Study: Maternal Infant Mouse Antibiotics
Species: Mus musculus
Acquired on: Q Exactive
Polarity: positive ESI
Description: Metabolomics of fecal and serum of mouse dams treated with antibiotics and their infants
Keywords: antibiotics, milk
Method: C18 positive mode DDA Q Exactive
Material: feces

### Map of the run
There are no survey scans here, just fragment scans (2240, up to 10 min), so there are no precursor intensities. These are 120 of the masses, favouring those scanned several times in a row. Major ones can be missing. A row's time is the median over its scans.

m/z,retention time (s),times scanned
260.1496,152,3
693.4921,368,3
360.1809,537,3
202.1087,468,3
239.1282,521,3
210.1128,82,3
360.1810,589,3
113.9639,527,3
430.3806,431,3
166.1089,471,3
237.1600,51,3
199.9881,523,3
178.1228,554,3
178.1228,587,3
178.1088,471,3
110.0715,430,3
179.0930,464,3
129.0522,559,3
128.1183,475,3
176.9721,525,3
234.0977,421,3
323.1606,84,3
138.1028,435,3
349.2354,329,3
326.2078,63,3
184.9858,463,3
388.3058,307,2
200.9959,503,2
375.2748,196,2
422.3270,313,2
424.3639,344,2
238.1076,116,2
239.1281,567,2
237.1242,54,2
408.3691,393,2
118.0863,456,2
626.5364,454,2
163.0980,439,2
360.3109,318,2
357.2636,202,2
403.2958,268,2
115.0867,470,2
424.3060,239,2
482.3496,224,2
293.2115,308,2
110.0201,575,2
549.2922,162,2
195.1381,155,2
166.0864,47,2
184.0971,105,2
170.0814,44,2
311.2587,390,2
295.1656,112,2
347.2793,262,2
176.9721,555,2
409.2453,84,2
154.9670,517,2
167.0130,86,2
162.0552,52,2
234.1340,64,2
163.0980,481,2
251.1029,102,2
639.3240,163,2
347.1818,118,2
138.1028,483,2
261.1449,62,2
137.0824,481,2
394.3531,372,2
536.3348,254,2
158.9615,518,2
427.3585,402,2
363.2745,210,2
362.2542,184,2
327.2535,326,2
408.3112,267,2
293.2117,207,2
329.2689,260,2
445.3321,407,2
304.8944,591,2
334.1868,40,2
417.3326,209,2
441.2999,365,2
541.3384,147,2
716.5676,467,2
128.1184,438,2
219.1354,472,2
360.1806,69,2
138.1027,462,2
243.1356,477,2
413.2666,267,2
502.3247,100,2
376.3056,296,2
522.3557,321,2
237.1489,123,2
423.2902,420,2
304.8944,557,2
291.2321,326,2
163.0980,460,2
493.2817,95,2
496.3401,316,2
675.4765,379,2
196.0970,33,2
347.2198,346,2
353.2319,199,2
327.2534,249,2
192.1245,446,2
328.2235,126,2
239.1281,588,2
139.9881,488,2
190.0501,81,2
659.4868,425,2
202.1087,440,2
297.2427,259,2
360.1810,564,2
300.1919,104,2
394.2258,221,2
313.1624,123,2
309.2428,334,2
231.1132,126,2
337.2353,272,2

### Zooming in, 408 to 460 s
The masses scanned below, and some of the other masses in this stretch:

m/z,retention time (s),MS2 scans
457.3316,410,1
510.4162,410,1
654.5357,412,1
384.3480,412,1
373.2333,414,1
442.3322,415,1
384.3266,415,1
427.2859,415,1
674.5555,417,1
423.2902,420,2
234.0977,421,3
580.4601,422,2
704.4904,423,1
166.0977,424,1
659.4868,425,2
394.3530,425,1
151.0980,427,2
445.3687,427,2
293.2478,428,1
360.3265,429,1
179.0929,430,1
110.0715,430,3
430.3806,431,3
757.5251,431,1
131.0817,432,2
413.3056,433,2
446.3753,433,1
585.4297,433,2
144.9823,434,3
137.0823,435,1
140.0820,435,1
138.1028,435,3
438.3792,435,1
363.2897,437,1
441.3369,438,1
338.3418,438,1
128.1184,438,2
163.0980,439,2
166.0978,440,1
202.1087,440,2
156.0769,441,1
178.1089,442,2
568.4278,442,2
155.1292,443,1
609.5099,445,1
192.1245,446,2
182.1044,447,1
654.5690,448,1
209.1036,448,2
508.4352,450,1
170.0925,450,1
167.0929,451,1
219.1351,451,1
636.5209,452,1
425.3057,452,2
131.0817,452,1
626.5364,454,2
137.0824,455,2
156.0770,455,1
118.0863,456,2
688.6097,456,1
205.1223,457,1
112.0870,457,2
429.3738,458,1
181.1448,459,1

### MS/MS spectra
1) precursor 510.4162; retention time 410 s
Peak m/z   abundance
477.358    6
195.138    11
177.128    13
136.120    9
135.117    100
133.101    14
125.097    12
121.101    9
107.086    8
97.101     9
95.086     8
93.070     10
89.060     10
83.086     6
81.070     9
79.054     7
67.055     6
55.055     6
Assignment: The ion is C30H56NO5+. (p = 0.99).
Fragment ions:
- 195.138 = C12H19O2+
- 177.128 = C12H17O+
- 125.097 = C8H13O+
- 107.086 = C8H11+
- 97.101 = C7H13+
- 95.086 = C7H11+
- 93.070 = C7H9+
- 83.086 = C6H11+
- 81.070 = C6H9+
- 79.054 = C6H7+
- 67.055 = C5H7+
- 55.055 = C4H7+

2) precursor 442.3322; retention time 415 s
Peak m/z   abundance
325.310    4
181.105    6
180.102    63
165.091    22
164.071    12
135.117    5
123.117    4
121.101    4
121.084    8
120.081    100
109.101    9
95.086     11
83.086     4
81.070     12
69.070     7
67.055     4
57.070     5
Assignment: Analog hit: FA 18:2 amide of phenylalanine | [M+H]+ | delta +14.0157 | +CH2. Likely C28H43NO3, observed as [M+H]+. The formula is firmer than the structure.
Fragment ions:
- 180.102 = C10H14NO2+
- 123.117 = C9H15+
- 120.081 = C8H10N+
- 109.101 = C8H13+
- 95.086 = C7H11+
- 83.086 = C6H11+
- 81.070 = C6H9+
- 69.070 = C5H9+
- 67.055 = C5H7+
- 57.070 = C4H9+

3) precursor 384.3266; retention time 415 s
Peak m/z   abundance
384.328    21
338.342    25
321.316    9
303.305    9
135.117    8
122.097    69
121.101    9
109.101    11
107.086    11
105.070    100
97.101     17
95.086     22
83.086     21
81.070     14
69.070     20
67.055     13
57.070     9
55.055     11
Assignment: Tentative: FA 18:2 amide of phenethylamine (C26H41NO, [M+H]+).
Fragment ions:
- 384.328 = precursor
- 122.097 = C8H12N+
- 109.101 = C8H13+
- 107.086 = C8H11+
- 105.070 = C8H9+
- 97.101 = C7H13+
- 95.086 = C7H11+
- 83.086 = C6H11+
- 81.070 = C6H9+

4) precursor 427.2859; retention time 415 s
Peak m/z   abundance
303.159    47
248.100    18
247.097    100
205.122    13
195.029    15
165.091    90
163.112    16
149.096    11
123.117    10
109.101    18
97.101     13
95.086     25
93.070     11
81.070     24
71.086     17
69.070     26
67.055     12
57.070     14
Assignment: Low-mass fragments fit 165.091 C10H13O2+, 163.112 C11H15O+, 149.096 C10H13O+, 123.117 C9H15+, 109.101 C8H13+, 97.101 C7H13+, 95.086 C7H11+, 93.070 C7H9+, 81.070 C6H9+, 71.086 C5H11+, 69.070 C5H9+, 67.055 C5H7+, 57.070 C4H9+. Tentative formulas, best first: C27H39O4+ 0.37. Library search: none.

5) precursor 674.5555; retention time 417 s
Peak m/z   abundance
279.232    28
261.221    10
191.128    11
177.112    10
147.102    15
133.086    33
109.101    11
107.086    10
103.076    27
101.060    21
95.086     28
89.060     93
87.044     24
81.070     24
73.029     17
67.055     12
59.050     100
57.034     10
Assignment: Low-mass fragments fit 147.102 C7H15O3+, 109.101 C8H13+, 107.086 C8H11+, 103.076 C5H11O2+, 101.060 C5H9O2+, 95.086 C7H11+, 89.060 C4H9O2+, 87.044 C4H7O2+, 81.070 C6H9+, 73.029 C3H5O2+, 67.055 C5H7+, 59.050 C3H7O+, 57.034 C3H5O+. Possible markers: 89.060 (polyethylene glycol unit). Tentative formulas, best first: C38H76NO8+ 0.37. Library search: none.

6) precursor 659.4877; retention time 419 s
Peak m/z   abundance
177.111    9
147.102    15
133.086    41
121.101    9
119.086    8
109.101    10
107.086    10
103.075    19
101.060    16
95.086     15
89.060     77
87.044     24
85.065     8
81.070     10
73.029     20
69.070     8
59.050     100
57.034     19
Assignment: Low-mass fragments fit 147.102 C7H15O3+, 119.086 C9H11+, 109.101 C8H13+, 107.086 C8H11+, 103.075 C5H11O2+, 101.060 C5H9O2+, 95.086 C7H11+, 89.060 C4H9O2+, 87.044 C4H7O2+, 85.065 C5H9O+, 81.070 C6H9+, 73.029 C3H5O2+, 69.070 C5H9+, 59.050 C3H7O+. Possible markers: 89.060 (polyethylene glycol unit). Formula: undetermined. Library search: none.

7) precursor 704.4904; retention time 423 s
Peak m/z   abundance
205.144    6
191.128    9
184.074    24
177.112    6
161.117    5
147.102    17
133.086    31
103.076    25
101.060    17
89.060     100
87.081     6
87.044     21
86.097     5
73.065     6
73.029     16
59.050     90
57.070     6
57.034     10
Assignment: Low-mass fragments fit 147.102 C7H15O3+, 103.076 C5H11O2+, 101.060 C5H9O2+, 89.060 C4H9O2+, 87.081 C5H11O+, 87.044 C4H7O2+, 86.097 C5H12N+, 73.065 C4H9O+, 73.029 C3H5O2+, 59.050 C3H7O+, 57.070 C4H9+, 57.034 C3H5O+. Possible markers: 89.060 (polyethylene glycol unit). Formula: undetermined. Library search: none.

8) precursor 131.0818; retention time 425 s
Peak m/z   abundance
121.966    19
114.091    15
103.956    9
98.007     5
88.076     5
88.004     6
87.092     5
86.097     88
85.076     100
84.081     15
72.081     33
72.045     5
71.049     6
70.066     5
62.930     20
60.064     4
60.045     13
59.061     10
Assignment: Ion C5H11N2O2+, likely [M+H]+ of C5H10N2O2; structure open.

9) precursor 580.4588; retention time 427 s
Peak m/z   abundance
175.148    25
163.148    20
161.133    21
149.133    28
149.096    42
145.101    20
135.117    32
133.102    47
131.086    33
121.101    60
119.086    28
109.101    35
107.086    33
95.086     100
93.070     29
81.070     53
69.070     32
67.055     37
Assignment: Formula only (level 4): C34H58O6, [M+NH4]+.
Fragment ions:
- 175.148 = C13H19+
- 163.148 = C12H19+
- 161.133 = C12H17+
- 149.133 = C11H17+
- 149.096 = C10H13O+
- 145.101 = C11H13+
- 131.086 = C10H11+
- 119.086 = C9H11+
- 109.101 = C8H13+
- 107.086 = C8H11+
- 95.086 = C7H11+
- 93.070 = C7H9+
- 81.070 = C6H9+
- 69.070 = C5H9+
- 67.055 = C5H7+

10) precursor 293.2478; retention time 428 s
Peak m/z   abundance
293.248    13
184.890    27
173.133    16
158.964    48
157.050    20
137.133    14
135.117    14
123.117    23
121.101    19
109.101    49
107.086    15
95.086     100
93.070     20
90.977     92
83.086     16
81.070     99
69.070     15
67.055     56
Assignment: Tentatively the lipid FA 18:3 methyl ester (C19H32O2, [M+H]+). (p = 0.55).
Fragment ions:
- 293.248 = precursor
- 137.133 = C10H17+
- 123.117 = C9H15+
- 109.101 = C8H13+
- 107.086 = C8H11+
- 95.086 = C7H11+
- 93.070 = C7H9+
- 83.086 = C6H11+
- 81.070 = C6H9+
- 69.070 = C5H9+
- 67.055 = C5H7+

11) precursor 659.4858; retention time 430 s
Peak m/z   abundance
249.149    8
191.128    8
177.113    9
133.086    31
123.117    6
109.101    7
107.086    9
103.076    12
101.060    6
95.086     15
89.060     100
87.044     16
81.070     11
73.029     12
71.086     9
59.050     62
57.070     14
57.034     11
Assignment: Ion formula probably C38H68NaO7+. Another ion of the same compound would help confirm this. (p = 0.63).
Fragment ions:
- 249.149 = C15H21O3+
- 191.128 = C9H19O4+
- 123.117 = C9H15+
- 109.101 = C8H13+
- 107.086 = C8H11+
- 103.076 = C5H11O2+
- 101.060 = C5H9O2+
- 95.086 = C7H11+
- 87.044 = C4H7O2+
- 81.070 = C6H9+
- 73.029 = C3H5O2+
- 71.086 = C5H11+
- 59.050 = C3H7O+
- 57.070 = C4H9+
- 57.034 = C3H5O+

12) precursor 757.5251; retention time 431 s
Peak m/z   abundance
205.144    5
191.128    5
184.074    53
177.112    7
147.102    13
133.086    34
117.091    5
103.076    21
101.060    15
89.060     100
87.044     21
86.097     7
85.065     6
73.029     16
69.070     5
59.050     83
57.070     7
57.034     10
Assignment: Tentative formulas, best first: C45H73O9+ 0.78. Top candidate: [M+H]+ of C45H72O9. If C45H73O9+: fragments: 205.144 C10H21O4+, 191.128 C9H19O4+, 147.102 C7H15O3+, 117.091 C6H13O2+, 103.076 C5H11O2+, 101.060 C5H9O2+, 87.044 C4H7O2+, 85.065 C5H9O+, 73.029 C3H5O2+, 69.070 C5H9+, 59.050 C3H7O+, 57.070 C4H9+, 57.034 C3H5O+. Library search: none.

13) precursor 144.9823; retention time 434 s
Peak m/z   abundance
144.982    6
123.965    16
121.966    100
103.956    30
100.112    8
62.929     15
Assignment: Likely inorganic or metal-containing ion. (p = 0.80)

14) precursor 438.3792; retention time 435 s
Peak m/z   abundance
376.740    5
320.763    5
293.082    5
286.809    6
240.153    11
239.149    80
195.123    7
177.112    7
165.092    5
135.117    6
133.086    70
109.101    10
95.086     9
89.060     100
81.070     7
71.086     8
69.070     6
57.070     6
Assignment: Ion C23H52NO6+, likely [M+NH4]+ of C23H48O6; structure open. (p = 0.87). Class: Organooxygen compounds.
Ranked candidates for C23H48O6 [M+NH4]+:
- 2-[2-[2-[2-(2-tridecoxyethoxy)ethoxy]ethoxy]ethoxy]ethanol, CCCCCCCCCCCCCOCCOCCOCCOCCOCCO (0.13)
- CCCCCCCCCCCC(C)OCCOCCOCCOCCOCCO (in silico) (0.08)
- CCCCCCCC(CCCCC)OCCOCCOCCOCCOCCO (0.03)
- something else (0.76)
Fragment ions:
- 239.149 = C10H23O6+
- 195.123 = C8H19O5+
- 165.092 = C10H13O2+
- 109.101 = C8H13+
- 95.086 = C7H11+
- 81.070 = C6H9+
- 71.086 = C5H11+
- 69.070 = C5H9+
- 57.070 = C4H9+

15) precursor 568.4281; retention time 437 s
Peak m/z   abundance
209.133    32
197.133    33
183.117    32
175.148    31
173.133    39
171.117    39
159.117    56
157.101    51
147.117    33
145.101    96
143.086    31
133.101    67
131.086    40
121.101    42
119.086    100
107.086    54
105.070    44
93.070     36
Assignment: Ion formula probably C36H59NO2P+. Another ion of the same compound would help confirm this.

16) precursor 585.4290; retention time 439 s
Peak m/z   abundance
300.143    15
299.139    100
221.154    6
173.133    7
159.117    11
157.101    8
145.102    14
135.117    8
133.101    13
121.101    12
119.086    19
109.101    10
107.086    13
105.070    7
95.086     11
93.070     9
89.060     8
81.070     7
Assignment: Low-mass fragments fit 173.133 C13H17+, 159.117 C12H15+, 157.101 C12H13+, 145.102 C11H13+, 119.086 C9H11+, 109.101 C8H13+, 107.086 C8H11+, 105.070 C8H9+, 95.086 C7H11+, 93.070 C7H9+, 89.060 C4H9O2+, 81.070 C6H9+. Formula: undetermined. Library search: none.

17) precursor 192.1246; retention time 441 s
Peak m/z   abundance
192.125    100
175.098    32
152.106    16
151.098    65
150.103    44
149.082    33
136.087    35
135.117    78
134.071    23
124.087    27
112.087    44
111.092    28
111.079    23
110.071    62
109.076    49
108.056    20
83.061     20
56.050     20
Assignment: The ion is C9H14N5+. (p = 1.00).
Fragment ions:
- 192.125 = precursor
- 175.098 = C9H11N4+
- 152.106 = C7H12N4+•
- 151.098 = C7H11N4+
- 150.103 = C8H12N3+
- 149.082 = C7H9N4+
- 136.087 = C7H10N3+
- 134.071 = C7H8N3+
- 124.087 = C6H10N3+
- 112.087 = C5H10N3+
- 111.092 = C6H11N2+
- 110.071 = C5H8N3+
- 109.076 = C6H9N2+
- 108.056 = C5H6N3+
- 83.061 = C4H7N2+
- 56.050 = C3H6N+

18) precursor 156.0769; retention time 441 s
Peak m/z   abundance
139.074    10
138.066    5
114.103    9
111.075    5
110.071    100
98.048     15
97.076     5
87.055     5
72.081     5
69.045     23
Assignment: Likely histidine, NC(Cc1c[nH]cn1)C(=O)O (C6H9N3O2, [M+H]+). (p = 0.78).
Ranked candidates for C6H9N3O2 [M+H]+:
- histidine, NC(Cc1c[nH]cn1)C(=O)O (0.78)
- something else (0.22)
Fragment ions:
- 138.066 = C6H8N3O+
- 110.071 = C5H8N3+ histidine immonium
- 97.076 = C5H9N2+
- 87.055 = C3H7N2O+
- 72.081 = C4H10N+
- 69.045 = C3H5N2+

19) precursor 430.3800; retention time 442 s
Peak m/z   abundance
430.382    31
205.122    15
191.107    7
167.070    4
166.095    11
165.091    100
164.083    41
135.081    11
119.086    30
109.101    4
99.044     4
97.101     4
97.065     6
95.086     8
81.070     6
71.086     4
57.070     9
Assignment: Low-mass fragments fit 165.091 C10H13O2+, 135.081 C9H11O+, 119.086 C9H11+, 97.065 C6H9O+, 95.086 C7H11+, 81.070 C6H9+, 57.070 C4H9+. Formula: undetermined. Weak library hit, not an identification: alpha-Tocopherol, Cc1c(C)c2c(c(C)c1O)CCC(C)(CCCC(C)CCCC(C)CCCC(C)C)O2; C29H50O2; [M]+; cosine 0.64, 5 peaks.

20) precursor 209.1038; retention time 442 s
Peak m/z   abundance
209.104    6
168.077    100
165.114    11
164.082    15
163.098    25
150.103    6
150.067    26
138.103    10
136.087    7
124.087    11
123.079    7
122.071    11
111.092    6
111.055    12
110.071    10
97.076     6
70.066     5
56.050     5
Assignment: Ion formula probably C9H13N4O2+. (p = 0.88).
Fragment ions:
- 209.104 = precursor
- 168.077 = C7H10N3O2+
- 165.114 = C8H13N4+
- 164.082 = C8H10N3O+
- 163.098 = C8H11N4+
- 150.103 = C8H12N3+
- 150.067 = C7H8N3O+
- 138.103 = C7H12N3+
- 136.087 = C7H10N3+
- 124.087 = C6H10N3+
- 122.071 = C6H8N3+
- 111.092 = C6H11N2+
- 111.055 = C5H7N2O+
- 110.071 = C5H8N3+
- 97.076 = C5H9N2+
- 70.066 = C4H8N+
- 56.050 = C3H6N+

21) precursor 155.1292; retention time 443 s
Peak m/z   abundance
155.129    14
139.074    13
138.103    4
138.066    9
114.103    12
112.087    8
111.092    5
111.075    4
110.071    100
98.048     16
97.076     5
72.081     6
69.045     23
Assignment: The ion is C7H15N4+. (p = 0.99).
Fragment ions:
- 155.129 = precursor
- 138.103 = C7H12N3+
- 114.103 = C5H12N3+
- 112.087 = C5H10N3+
- 111.092 = C6H11N2+
- 110.071 = C5H8N3+
- 97.076 = C5H9N2+
- 72.081 = C4H10N+
- 69.045 = C3H5N2+

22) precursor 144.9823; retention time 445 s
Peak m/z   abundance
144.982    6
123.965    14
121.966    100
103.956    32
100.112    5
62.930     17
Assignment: Likely inorganic or metal-containing ion. (p = 0.80)

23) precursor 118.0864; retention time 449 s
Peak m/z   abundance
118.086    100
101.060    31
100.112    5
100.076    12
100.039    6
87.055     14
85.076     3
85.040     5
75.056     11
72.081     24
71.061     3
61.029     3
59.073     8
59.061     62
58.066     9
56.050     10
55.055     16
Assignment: The ion is C5H12NO2+. (p = 1.00).
Fragment ions:
- 118.086 = precursor
- 101.060 = C5H9O2+
- 100.076 = C5H10NO+
- 72.081 = C4H10N+
- 61.029 = C2H5O2+
- 58.066 = C3H8N+
- 56.050 = C3H6N+
- 55.055 = C4H7+

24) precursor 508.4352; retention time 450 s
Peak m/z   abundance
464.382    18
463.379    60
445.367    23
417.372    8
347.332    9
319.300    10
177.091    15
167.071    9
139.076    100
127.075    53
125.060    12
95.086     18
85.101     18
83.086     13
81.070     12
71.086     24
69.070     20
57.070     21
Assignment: Ion formula probably C31H58NO4+. (p = 0.83).
Fragment ions:
- 463.379 = C29H51O4+
- 445.367 = C29H49O3+
- 347.332 = C24H43O+
- 319.300 = C22H39O+
- 177.091 = C11H13O2+
- 167.071 = C9H11O3+
- 139.076 = C8H11O2+
- 127.075 = C7H11O2+
- 125.060 = C7H9O2+
- 95.086 = C7H11+
- 85.101 = C6H13+
- 83.086 = C6H11+
- 81.070 = C6H9+
- 71.086 = C5H11+
- 69.070 = C5H9+
- 57.070 = C4H9+

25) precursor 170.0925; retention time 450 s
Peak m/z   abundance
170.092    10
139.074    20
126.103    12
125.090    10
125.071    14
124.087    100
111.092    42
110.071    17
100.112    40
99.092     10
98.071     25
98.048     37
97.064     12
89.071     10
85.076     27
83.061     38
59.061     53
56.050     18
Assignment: Ion C7H12N3O2+, likely [M+H]+ of C7H11N3O2; structure open. (p = 0.79).
Fragment ions:
- 170.092 = precursor
- 139.074 = C6H9N3O+•
- 126.103 = C6H12N3+
- 125.071 = C6H9N2O+
- 124.087 = C6H10N3+
- 111.092 = C6H11N2+
- 110.071 = C5H8N3+
- 99.092 = C5H11N2+
- 98.071 = C4H8N3+
- 89.071 = C3H9N2O+
- 85.076 = C4H9N2+
- 83.061 = C4H7N2+
- 59.061 = C2H7N2+
- 56.050 = C3H6N+

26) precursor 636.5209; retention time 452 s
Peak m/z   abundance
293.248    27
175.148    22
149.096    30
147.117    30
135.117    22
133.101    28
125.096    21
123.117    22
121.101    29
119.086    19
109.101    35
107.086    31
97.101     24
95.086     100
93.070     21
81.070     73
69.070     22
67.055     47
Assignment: Ion C38H70NO6+, likely [M+NH4]+ of C38H66O6; structure open. (p = 0.84).
Fragment ions:
- 293.248 = C19H33O2+
- 175.148 = C13H19+
- 149.096 = C10H13O+
- 147.117 = C11H15+
- 125.096 = C8H13O+
- 123.117 = C9H15+
- 119.086 = C9H11+
- 109.101 = C8H13+
- 107.086 = C8H11+
- 97.101 = C7H13+
- 95.086 = C7H11+
- 93.070 = C7H9+
- 81.070 = C6H9+
- 69.070 = C5H9+
- 67.055 = C5H7+

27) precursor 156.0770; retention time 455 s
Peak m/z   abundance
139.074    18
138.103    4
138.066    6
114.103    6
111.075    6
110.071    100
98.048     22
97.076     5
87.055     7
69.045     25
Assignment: Likely histidine, NC(Cc1c[nH]cn1)C(=O)O (C6H9N3O2, [M+H]+). (p = 0.78).
Ranked candidates for C6H9N3O2 [M+H]+:
- histidine, NC(Cc1c[nH]cn1)C(=O)O (0.78)
- something else (0.22)
Fragment ions:
- 139.074 = C6H9N3O+•
- 138.066 = C6H8N3O+
- 110.071 = C5H8N3+ histidine immonium
- 97.076 = C5H9N2+
- 87.055 = C3H7N2O+
- 69.045 = C3H5N2+

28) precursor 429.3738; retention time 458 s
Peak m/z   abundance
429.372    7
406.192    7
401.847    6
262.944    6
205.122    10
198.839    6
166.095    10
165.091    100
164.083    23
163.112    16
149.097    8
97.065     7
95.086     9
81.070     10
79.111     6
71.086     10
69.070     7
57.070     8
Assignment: Ion formula probably C29H49O2+. (p = 0.86).
Fragment ions:
- 429.372 = precursor
- 205.122 = C13H17O2+
- 165.091 = C10H13O2+
- 164.083 = C10H12O2+•
- 163.112 = C11H15O+
- 149.097 = C10H13O+
- 97.065 = C6H9O+
- 95.086 = C7H11+
- 81.070 = C6H9+
- 71.086 = C5H11+
- 69.070 = C5H9+
- 57.070 = C4H9+

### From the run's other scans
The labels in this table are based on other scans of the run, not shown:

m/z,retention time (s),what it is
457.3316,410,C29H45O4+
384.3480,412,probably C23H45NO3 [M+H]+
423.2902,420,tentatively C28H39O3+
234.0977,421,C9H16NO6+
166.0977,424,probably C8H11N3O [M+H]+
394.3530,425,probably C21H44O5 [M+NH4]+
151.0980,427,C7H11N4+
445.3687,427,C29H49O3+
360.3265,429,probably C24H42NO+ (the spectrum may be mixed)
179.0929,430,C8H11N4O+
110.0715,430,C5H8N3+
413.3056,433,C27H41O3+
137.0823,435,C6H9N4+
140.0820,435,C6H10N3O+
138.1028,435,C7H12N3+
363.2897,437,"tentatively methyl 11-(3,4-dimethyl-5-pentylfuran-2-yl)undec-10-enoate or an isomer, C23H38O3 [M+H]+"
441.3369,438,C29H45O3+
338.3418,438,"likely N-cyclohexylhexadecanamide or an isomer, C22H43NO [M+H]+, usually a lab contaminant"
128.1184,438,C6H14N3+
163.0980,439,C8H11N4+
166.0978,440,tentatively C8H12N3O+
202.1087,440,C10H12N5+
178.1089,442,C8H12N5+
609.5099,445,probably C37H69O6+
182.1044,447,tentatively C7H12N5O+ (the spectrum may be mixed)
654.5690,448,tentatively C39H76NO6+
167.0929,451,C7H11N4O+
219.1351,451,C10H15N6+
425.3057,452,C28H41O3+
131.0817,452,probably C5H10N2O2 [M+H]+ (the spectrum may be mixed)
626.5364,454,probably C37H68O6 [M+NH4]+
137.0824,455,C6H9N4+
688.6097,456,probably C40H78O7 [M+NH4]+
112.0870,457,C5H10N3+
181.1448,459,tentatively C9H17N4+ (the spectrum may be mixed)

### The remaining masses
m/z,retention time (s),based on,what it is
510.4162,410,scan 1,C30H56NO5+
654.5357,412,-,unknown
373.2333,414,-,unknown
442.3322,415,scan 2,probably C28H43NO3 [M+H]+
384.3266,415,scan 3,"tentatively FA 18:2 amide of phenethylamine or an isomer, C26H41NO [M+H]+"
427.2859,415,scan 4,unknown
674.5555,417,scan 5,unknown
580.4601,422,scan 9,probably C34H58O6 [M+NH4]+
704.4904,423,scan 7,unknown
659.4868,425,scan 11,tentatively C38H68NaO7+
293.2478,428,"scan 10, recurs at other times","tentatively FA 18:3 methyl ester, C19H32O2 [M+H]+ (perhaps background, or a peak's tail)"
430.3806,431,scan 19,unknown
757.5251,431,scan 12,unknown
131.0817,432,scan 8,probably C5H10N2O2 [M+H]+
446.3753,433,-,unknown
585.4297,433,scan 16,unknown
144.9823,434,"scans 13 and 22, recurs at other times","probably an inorganic or metal-containing ion (perhaps background, or a peak's tail)"
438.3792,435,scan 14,probably C23H48O6 [M+NH4]+
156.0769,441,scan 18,"likely histidine, C6H9N3O2 [M+H]+"
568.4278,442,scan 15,tentatively C36H59NO2P+
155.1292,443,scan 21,C7H15N4+
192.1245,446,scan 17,C9H14N5+
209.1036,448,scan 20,tentatively C9H13N4O2+
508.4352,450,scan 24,tentatively C31H58NO4+
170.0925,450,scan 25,probably C7H11N3O2 [M+H]+
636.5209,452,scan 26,probably C38H66O6 [M+NH4]+
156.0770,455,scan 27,"likely histidine, C6H9N3O2 [M+H]+"
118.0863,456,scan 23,C5H12NO2+
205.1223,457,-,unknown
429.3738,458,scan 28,tentatively C29H49O2+